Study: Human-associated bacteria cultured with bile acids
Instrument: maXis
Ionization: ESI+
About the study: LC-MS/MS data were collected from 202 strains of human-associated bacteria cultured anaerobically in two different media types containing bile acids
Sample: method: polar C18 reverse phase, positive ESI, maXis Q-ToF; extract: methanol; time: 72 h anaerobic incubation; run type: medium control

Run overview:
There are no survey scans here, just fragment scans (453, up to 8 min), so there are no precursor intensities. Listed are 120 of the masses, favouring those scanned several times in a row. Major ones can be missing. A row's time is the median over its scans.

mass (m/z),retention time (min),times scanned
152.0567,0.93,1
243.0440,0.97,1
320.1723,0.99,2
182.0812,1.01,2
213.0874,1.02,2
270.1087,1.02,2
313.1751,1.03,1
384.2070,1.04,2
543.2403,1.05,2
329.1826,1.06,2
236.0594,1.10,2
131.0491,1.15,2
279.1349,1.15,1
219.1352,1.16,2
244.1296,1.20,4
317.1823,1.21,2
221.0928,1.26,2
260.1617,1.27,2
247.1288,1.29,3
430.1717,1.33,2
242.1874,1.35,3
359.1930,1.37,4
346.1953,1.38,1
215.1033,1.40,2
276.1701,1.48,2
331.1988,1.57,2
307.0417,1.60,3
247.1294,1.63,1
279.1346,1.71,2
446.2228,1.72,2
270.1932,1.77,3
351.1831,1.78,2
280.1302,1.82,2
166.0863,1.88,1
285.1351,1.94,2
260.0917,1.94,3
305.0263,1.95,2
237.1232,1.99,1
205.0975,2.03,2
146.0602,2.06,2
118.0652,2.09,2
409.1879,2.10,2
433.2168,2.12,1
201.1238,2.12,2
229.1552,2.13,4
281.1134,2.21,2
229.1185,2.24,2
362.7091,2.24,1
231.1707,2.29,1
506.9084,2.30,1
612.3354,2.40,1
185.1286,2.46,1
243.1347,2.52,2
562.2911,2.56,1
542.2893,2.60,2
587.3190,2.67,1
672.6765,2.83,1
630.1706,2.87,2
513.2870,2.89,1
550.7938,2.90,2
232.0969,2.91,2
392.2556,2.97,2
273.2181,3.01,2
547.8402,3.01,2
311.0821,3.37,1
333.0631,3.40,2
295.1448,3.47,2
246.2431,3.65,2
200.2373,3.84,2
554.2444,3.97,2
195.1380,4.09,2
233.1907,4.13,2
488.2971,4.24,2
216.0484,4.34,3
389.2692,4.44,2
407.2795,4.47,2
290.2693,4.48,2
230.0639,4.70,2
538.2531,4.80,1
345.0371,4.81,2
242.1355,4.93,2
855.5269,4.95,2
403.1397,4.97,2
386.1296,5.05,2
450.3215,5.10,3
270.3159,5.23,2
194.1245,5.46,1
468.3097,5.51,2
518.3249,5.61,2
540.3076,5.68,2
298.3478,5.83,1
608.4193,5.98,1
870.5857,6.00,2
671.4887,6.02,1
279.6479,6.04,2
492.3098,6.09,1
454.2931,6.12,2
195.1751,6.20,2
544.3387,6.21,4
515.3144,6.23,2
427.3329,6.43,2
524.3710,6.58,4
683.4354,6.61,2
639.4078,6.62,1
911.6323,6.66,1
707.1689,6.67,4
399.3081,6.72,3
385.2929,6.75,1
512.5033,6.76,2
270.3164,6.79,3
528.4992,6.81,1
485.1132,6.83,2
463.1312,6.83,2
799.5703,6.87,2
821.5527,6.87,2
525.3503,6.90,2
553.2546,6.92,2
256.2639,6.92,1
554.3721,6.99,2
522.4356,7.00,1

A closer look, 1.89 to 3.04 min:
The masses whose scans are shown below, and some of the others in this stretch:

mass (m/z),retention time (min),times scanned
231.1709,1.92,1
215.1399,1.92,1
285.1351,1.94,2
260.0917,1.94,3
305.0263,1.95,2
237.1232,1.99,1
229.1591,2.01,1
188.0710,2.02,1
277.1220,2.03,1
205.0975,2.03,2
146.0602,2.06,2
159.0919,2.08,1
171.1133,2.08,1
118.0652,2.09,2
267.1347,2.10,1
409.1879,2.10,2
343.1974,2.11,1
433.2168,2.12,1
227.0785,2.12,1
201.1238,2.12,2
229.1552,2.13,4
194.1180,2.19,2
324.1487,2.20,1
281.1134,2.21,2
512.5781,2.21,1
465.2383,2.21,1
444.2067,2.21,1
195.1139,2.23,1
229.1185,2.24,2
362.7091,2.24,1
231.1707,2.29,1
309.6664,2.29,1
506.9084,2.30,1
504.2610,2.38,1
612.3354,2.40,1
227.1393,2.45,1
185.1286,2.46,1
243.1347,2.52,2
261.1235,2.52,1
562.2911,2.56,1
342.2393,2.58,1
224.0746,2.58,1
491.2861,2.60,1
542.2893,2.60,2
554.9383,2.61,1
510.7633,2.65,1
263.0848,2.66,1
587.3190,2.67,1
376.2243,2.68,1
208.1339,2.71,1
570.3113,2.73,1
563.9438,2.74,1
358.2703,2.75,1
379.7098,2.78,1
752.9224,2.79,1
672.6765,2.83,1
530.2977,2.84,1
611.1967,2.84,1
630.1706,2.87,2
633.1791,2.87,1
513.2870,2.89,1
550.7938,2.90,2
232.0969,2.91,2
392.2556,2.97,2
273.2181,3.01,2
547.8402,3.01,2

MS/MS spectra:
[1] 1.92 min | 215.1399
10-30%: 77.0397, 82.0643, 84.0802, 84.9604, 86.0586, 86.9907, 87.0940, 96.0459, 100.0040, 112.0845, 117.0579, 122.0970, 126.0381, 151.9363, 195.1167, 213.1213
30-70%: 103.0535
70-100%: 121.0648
The ion is C10H19N2O3+. A better scan would help confirm this.

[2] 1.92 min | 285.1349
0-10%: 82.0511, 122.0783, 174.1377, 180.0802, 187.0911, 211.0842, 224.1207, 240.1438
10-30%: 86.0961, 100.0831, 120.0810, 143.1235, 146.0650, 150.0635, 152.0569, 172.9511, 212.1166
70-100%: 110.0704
Likely formula C15H16N4O2 ([M+H]+, ion C15H17N4O2+). A better scan would help confirm this. Estimated probability 0.74.
Peaks: m/z 180.0802 C13H10N+; m/z 120.0810 C8H10N+; m/z 110.0704 C5H8N3+; m/z 86.0961 C5H12N+
Chance of each structure for C15H16N4O2 [M+H]+: CYCLO(-HIS-PHE), O=C1NC(Cc2cnc[nH]2)C(=O)NC1Cc1ccccc1 (32%); none of these (68%)

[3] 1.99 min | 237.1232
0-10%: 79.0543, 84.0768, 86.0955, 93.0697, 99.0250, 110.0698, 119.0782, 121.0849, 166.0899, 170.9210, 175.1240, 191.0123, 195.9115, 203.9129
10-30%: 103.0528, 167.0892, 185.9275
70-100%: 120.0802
Likely formula C12H16N2O3 ([M+H]+, ion C12H17N2O3+). Estimated probability 0.75.
Peaks: m/z 120.0802 C8H10N+; m/z 93.0697 C7H9+; m/z 86.0955 C5H12N+; m/z 79.0543 C6H7+
Chance of each structure for C12H16N2O3 [M+H]+: beta-Ala-Phe, NCCC(=O)NC(Cc1ccccc1)C(=O)O (16%); Ala-phe, CC(N)C(=O)NC(Cc1ccccc1)C(=O)O (5%); none of these (79%)

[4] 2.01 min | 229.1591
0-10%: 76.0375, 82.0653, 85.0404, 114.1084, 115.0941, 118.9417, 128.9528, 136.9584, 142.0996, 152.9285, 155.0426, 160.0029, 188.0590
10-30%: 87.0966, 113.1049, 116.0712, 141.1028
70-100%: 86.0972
Formula: undetermined. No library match.

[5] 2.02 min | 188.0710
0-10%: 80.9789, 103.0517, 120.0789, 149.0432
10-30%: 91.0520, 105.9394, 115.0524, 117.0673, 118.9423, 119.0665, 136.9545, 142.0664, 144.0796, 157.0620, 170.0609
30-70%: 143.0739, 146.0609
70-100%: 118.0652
The ion is C11H10NO2+.

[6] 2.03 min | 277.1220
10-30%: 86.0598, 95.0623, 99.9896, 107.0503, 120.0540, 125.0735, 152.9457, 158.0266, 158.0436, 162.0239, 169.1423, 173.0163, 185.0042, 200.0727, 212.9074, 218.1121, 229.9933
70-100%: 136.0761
By mass alone: 86.0598 C4H8NO+. Formula: undetermined. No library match.

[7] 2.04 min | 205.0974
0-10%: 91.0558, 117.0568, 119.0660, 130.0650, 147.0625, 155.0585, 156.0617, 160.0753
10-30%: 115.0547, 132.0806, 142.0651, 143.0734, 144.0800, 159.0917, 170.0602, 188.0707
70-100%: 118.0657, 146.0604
Tryptophan, C11H12N2O2, [M+H]+, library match (level 2). SMILES NC(Cc1c[nH]c2ccccc12)C(=O)O.
Peaks: m/z 188.0707 C11H10NO2+; m/z 170.0602 C11H8NO+; m/z 159.0917 C10H11N2+ tryptophan immonium; m/z 146.0604 C9H8NO+; m/z 144.0800 C10H10N+; m/z 143.0734 C10H9N+•; m/z 142.0651 C10H8N+; m/z 132.0806 C9H10N+; m/z 130.0650 C9H8N+ indolylmethyl (quinolinium); m/z 118.0657 C8H8N+; m/z 115.0547 C9H7+

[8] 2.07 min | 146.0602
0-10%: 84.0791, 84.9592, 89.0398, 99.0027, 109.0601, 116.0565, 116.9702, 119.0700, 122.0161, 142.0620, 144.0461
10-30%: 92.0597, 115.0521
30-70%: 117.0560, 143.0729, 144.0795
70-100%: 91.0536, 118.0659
The ion is C9H8NO+. Estimated probability 0.98. Class: Indoles and derivatives. A better scan would help confirm this.
Peaks: m/z 118.0659 C8H8N+; m/z 91.0536 C7H7+

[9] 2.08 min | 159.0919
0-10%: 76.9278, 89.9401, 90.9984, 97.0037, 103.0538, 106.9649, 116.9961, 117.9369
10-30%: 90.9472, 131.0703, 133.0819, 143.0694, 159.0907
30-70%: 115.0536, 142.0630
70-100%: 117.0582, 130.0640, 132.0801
Likely formula C10H10N2 ([M+H]+, ion C10H11N2+). A better scan would help confirm this. Estimated probability 0.88.
Peaks: m/z 159.0907 precursor; m/z 132.0801 C9H10N+; m/z 117.0582 C8H7N+•; m/z 115.0536 C9H7+; m/z 103.0538 C8H7+
Chance of each structure for C10H10N2 [M+H]+: 1,2,3,4-tetrahydropyrrolo[2,3-b]indole, c1ccc2c3c([nH]c2c1)NCC3 (35%); 3-(aziridin-2-yl)-1H-indole, c1ccc2c(C3CN3)c[nH]c2c1 (13%); 2-(1H-indol-3-yl)ethanimine, N=CCc1c[nH]c2ccccc12 (7%); none of these (45%)

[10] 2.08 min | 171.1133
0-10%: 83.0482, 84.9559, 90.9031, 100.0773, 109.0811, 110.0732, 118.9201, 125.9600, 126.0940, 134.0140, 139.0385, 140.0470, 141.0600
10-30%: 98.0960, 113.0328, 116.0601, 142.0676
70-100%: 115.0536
Ion formula probably C8H15N2O2+. Much of the strong signal is not assigned to this ion.

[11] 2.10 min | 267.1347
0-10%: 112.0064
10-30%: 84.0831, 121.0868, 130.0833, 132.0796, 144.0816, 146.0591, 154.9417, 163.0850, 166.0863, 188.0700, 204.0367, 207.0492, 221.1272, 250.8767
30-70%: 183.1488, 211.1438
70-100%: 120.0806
Likely formula C13H18N2O4 ([M+H]+, ion C13H19N2O4+). Estimated probability 0.74.
Peaks: m/z 221.1272 C12H17N2O2+; m/z 211.1438 C11H19N2O2+; m/z 188.0700 C11H10NO2+; m/z 183.1488 C10H19N2O+; m/z 166.0863 C9H12NO2+; m/z 146.0591 C9H8NO+; m/z 144.0816 C10H10N+; m/z 120.0806 C8H10N+
Chance of each structure for C13H18N2O4 [M+H]+: H-Thr-Phe-OH, CC(O)C(N)C(=O)NC(Cc1ccccc1)C(=O)O (15%); 2-(2-hydroxypropylcarbamoylamino)-3-phenylpropanoic acid, CC(O)CNC(=O)NC(Cc1ccccc1)C(=O)O (5%); none of these (80%)

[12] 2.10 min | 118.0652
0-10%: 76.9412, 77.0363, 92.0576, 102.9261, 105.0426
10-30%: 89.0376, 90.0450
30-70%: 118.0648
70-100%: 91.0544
The ion is C8H8N+. A better scan would help confirm this. Estimated probability 0.98.
Peaks: m/z 118.0648 precursor; m/z 91.0544 C7H7+; m/z 89.0376 C7H5+

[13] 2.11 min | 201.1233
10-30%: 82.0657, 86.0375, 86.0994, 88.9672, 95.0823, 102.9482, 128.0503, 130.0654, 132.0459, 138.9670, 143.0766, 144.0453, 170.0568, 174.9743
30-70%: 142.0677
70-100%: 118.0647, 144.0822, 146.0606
Ion formula probably C9H17N2O3+. Much of the strong signal is not assigned to this ion.

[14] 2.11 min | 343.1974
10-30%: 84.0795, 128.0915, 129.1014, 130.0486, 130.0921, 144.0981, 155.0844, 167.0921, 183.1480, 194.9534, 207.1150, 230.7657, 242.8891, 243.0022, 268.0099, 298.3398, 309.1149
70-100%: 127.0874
The ion is C15H27N4O5+. A better scan would help confirm this.

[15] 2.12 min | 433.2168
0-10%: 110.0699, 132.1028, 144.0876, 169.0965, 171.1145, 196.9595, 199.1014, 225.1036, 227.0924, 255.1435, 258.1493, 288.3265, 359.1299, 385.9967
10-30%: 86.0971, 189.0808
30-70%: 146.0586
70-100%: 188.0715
By mass alone: 86.0971 C5H12N+. Commonly read as 86.0971 (leucine or isoleucine immonium), though other structures fit. Formula: undetermined. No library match.

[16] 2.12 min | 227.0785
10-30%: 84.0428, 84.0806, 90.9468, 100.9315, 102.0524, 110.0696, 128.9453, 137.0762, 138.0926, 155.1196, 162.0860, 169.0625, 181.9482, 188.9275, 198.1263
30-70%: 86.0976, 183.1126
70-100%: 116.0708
By mass alone: 116.0708 C5H10NO2+, 84.0806 C5H10N+. Formula: undetermined. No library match.

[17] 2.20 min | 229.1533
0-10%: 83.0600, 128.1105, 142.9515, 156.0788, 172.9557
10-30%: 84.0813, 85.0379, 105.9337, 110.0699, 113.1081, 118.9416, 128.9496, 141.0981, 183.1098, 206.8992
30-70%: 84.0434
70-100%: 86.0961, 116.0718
The ion is C11H21N2O3+. A better scan would help confirm this.

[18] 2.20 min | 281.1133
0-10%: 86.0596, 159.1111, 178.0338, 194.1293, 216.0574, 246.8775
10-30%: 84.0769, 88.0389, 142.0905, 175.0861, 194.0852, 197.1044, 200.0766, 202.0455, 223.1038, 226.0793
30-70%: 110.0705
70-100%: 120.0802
[M+H]+ of C13H16N2O5; a weak lead is Asp-Phe, NC(CC(=O)O)C(=O)NC(Cc1ccccc1)C(=O)O or something close to it. Estimated probability 0.58. Class: Carboxylic acids and derivatives.
Peaks: m/z 197.1044 C10H15NO3+•; m/z 175.0861 C10H11N2O+; m/z 120.0802 C8H10N+; m/z 88.0389 C3H6NO2+; m/z 86.0596 C4H8NO+

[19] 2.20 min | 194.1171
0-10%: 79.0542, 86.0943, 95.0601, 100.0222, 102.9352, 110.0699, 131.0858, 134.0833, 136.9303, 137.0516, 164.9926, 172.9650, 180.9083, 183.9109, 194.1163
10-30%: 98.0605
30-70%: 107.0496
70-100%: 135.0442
Likely formula C11H15NO2 ([M+H]+, ion C11H16NO2+). Estimated probability 0.78.
Peaks: m/z 194.1163 precursor; m/z 135.0442 C8H7O2+; m/z 131.0858 C10H11+; m/z 107.0496 C7H7O+; m/z 98.0605 C5H8NO+; m/z 79.0542 C6H7+

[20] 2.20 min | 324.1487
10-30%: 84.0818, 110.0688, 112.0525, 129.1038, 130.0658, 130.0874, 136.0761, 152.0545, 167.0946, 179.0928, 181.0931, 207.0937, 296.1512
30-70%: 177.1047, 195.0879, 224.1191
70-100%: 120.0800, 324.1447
By mass alone: 136.0761 C8H10NO+, 130.0658 C9H8N+, 120.0800 C8H10N+. Commonly read as 136.0761 (tyrosine immonium), 130.0658 (indole methylene), 120.0800 (phenylalanine immonium), though other structures fit. Formula: undetermined. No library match.

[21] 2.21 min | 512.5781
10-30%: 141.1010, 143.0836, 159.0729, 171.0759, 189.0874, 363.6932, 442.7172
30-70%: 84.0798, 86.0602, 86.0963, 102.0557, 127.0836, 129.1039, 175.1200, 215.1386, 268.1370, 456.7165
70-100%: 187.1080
By mass alone: 171.0759 C7H11N2O3+, 102.0557 C4H8NO2+, 86.0963 C5H12N+, 86.0602 C4H8NO+, 84.0798 C5H10N+. Commonly read as 86.0963 (leucine or isoleucine immonium), 84.0798 (lysine or pipecolate immonium), though other structures fit. Formula: undetermined. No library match.

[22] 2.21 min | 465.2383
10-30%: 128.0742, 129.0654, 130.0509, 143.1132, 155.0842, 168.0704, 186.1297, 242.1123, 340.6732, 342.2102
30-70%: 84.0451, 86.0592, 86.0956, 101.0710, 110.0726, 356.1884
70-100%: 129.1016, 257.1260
By mass alone: 129.0654 C5H9N2O2+, 101.0710 C4H9N2O+, 86.0956 C5H12N+, 86.0592 C4H8NO+, 84.0451 C4H6NO+. Commonly read as 86.0956 (leucine or isoleucine immonium), 84.0451 (glutamate or glutamine fragment), though other structures fit. Formula: undetermined. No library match.

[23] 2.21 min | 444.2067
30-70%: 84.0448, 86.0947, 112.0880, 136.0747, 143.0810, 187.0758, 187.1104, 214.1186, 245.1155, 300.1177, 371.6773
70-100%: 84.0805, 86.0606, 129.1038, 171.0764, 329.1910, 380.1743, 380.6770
By mass alone: 143.0810 C6H11N2O2+, 86.0606 C4H8NO+, 84.0805 C5H10N+, 84.0448 C4H6NO+. Commonly read as 84.0805 (lysine or pipecolate immonium), 84.0448 (glutamate or glutamine fragment), though other structures fit. Formula: undetermined. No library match.

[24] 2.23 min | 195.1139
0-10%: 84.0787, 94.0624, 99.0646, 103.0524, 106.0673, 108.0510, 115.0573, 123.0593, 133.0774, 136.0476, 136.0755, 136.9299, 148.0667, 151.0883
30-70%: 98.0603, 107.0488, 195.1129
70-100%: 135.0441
The ion is C10H15N2O2+. A better scan would help confirm this. Estimated probability 0.91.
Peaks: m/z 195.1129 precursor; m/z 135.0441 C8H7O2+; m/z 107.0488 C7H7O+; m/z 98.0603 C5H8NO+

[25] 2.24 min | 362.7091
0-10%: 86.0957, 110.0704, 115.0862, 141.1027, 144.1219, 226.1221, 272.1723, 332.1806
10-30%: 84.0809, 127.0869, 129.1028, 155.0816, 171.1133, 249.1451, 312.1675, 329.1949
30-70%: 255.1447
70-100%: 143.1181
By mass alone: 143.1181 C7H15N2O+, 141.1027 C7H13N2O+, 129.1028 C6H13N2O+, 127.0869 C6H11N2O+, 115.0862 C5H11N2O+, 110.0704 C5H8N3+, 86.0957 C5H12N+, 84.0809 C5H10N+. Formula: undetermined. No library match.

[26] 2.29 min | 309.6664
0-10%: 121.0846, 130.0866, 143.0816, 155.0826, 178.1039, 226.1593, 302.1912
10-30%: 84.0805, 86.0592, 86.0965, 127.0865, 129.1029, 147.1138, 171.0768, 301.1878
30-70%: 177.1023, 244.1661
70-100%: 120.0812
By mass alone: 86.0965 C5H12N+, 86.0592 C4H8NO+, 84.0805 C5H10N+. Commonly read as 84.0805 (lysine or pipecolate immonium), though other structures fit. Formula: undetermined. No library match.

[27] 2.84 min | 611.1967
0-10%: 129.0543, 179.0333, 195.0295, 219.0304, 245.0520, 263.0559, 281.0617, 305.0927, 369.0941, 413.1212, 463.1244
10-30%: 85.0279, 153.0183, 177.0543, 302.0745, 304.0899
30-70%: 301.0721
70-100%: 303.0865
[M+H]+ of C28H34O15; a weak lead is Hesperidin, COc1ccc(C2CC(=O)c3c(O)cc(OC4OC(COC5OC(C)C(O)C(O)C5O)C(O)C(O)C4O)cc3O2)cc1O or something close to it. Estimated probability 0.52.
Peaks: m/z 303.0865 C16H15O6+; m/z 301.0721 C16H13O6+; m/z 263.0559 C13H11O6+; m/z 195.0295 C9H7O5+; m/z 177.0543 C10H9O3+; m/z 153.0183 C7H5O4+; m/z 129.0543 C6H9O3+; m/z 85.0279 C4H5O2+

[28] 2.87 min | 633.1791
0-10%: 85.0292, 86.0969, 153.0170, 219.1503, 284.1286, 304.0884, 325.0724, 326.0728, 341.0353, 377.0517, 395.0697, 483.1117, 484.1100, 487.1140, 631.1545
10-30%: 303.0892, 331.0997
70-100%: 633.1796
Appears at about the same time as scan 27, and together they fit one molecule, C28H34O15, as [M+H]+ there and [M+Na]+ here. From this scan alone: By mass alone: 86.0969 C5H12N+, 85.0292 C4H5O2+. Formula: undetermined. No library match.

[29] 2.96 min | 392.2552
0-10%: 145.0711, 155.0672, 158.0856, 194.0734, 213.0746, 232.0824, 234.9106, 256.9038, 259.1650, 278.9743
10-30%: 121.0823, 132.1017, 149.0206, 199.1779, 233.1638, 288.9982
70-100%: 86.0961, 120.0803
Likely formula C21H33N3O4 ([M+H]+, ion C21H34N3O4+). Estimated probability 0.81.
Peaks: m/z 259.1650 C12H23N2O4+; m/z 233.1638 C14H21N2O+; m/z 132.1017 C6H14NO2+; m/z 120.0803 C8H10N+; m/z 86.0961 C5H12N+
Chance of each structure for C21H33N3O4 [M+H]+: Leu-Phe-Leu, CC(C)CC(N)C(=O)NC(Cc1ccccc1)C(=O)NC(CC(C)C)C(=O)O (10%); Leu-Leu-Phe, CC(C)CC(N)C(=O)NC(CC(C)C)C(=O)NC(Cc1ccccc1)C(=O)O (9%); Ile-Phe-Ile, CCC(C)C(N)C(=O)NC(Cc1ccccc1)C(=O)NC(C(=O)O)C(C)CC (7%); Leu-Phe-Ile, CCC(C)C(NC(=O)C(Cc1ccccc1)NC(=O)C(N)CC(C)C)C(=O)O (7%); Ile-Phe-Leu, CCC(C)C(N)C(=O)NC(Cc1ccccc1)C(=O)NC(CC(C)C)C(=O)O (5%); none of these (62%)

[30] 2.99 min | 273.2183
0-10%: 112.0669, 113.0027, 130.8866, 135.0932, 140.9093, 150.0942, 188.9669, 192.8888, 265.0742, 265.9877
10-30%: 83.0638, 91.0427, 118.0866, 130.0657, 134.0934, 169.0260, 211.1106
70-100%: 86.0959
Likely formula C14H28N2O3 ([M+H]+, ion C14H29N2O3+). A better scan would help confirm this. Estimated probability 0.73.
Peaks: m/z 130.0657 C9H8N+; m/z 118.0866 C5H12NO2+; m/z 86.0959 C5H12N+

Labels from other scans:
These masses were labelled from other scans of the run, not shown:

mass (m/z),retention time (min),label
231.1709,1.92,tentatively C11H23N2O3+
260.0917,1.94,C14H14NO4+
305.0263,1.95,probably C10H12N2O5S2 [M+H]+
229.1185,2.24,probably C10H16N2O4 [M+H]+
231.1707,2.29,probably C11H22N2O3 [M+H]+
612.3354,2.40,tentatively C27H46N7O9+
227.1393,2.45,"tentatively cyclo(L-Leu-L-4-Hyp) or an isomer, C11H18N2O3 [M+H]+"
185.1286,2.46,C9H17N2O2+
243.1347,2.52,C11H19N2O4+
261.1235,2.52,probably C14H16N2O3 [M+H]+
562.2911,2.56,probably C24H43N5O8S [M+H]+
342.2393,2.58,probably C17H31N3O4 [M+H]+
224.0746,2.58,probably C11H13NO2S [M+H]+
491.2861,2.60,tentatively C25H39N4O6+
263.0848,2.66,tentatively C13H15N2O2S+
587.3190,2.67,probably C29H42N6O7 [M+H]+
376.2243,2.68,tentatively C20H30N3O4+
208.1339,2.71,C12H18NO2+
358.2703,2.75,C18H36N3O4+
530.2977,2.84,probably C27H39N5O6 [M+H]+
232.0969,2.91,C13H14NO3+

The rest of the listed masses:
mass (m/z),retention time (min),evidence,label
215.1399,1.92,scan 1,probably C10H19N2O3+
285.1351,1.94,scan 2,probably C15H16N4O2 [M+H]+
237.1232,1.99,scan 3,probably C12H16N2O3 [M+H]+
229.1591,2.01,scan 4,unknown
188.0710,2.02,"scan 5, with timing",probably [M+H-NH3]+ of the molecule that gives 205.0975 (putatively Tryptophan)
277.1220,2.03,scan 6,unknown
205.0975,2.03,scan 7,"putatively Tryptophan, C11H12N2O2 [M+H]+"
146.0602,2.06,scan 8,probably C9H8NO+
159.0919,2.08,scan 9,probably C10H10N2 [M+H]+
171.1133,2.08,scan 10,tentatively C8H15N2O2+ (the spectrum may be mixed)
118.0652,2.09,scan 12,probably C8H8N+
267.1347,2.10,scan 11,probably C13H18N2O4 [M+H]+
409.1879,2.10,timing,probably [2M+H]+ of the molecule that gives 205.0975 (putatively Tryptophan)
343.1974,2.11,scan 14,probably C15H27N4O5+
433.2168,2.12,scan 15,unknown
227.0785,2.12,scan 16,unknown
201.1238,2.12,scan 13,tentatively C9H17N2O3+ (the spectrum may be mixed)
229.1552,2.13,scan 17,probably C11H21N2O3+
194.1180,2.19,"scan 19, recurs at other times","probably C11H15NO2 [M+H]+ (perhaps background, or a peak's tail)"
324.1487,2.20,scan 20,unknown
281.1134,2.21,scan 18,"tentatively Asp-Phe or an isomer, C13H16N2O5 [M+H]+"
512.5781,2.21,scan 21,unknown
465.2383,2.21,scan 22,unknown
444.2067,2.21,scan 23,unknown
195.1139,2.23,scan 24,probably C10H15N2O2+
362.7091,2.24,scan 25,unknown
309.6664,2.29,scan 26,unknown
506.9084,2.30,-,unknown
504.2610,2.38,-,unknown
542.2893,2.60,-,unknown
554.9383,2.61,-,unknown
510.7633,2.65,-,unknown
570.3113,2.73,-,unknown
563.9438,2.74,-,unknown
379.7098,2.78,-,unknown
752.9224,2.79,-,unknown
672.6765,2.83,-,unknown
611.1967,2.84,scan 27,"tentatively Hesperidin or an isomer, C28H34O15 [M+H]+"
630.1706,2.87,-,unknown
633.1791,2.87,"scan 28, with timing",probably [M+Na]+ of the molecule that gives 611.1967 (tentatively Hesperidin or an isomer)
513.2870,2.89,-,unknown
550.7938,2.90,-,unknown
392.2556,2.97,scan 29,probably C21H33N3O4 [M+H]+
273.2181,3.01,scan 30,probably C14H28N2O3 [M+H]+
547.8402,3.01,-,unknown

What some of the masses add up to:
- At 2.03 min, 3 masses probably come from one molecule, putatively Tryptophan (C11H12N2O2): 205.0975 [M+H]+, 409.1879 [2M+H]+ and 188.0710 [M+H-NH3]+.
- At 2.84 min, 2 masses probably come from one molecule, tentatively Hesperidin or an isomer (C28H34O15): 611.1967 [M+H]+ and 633.1791 [M+Na]+.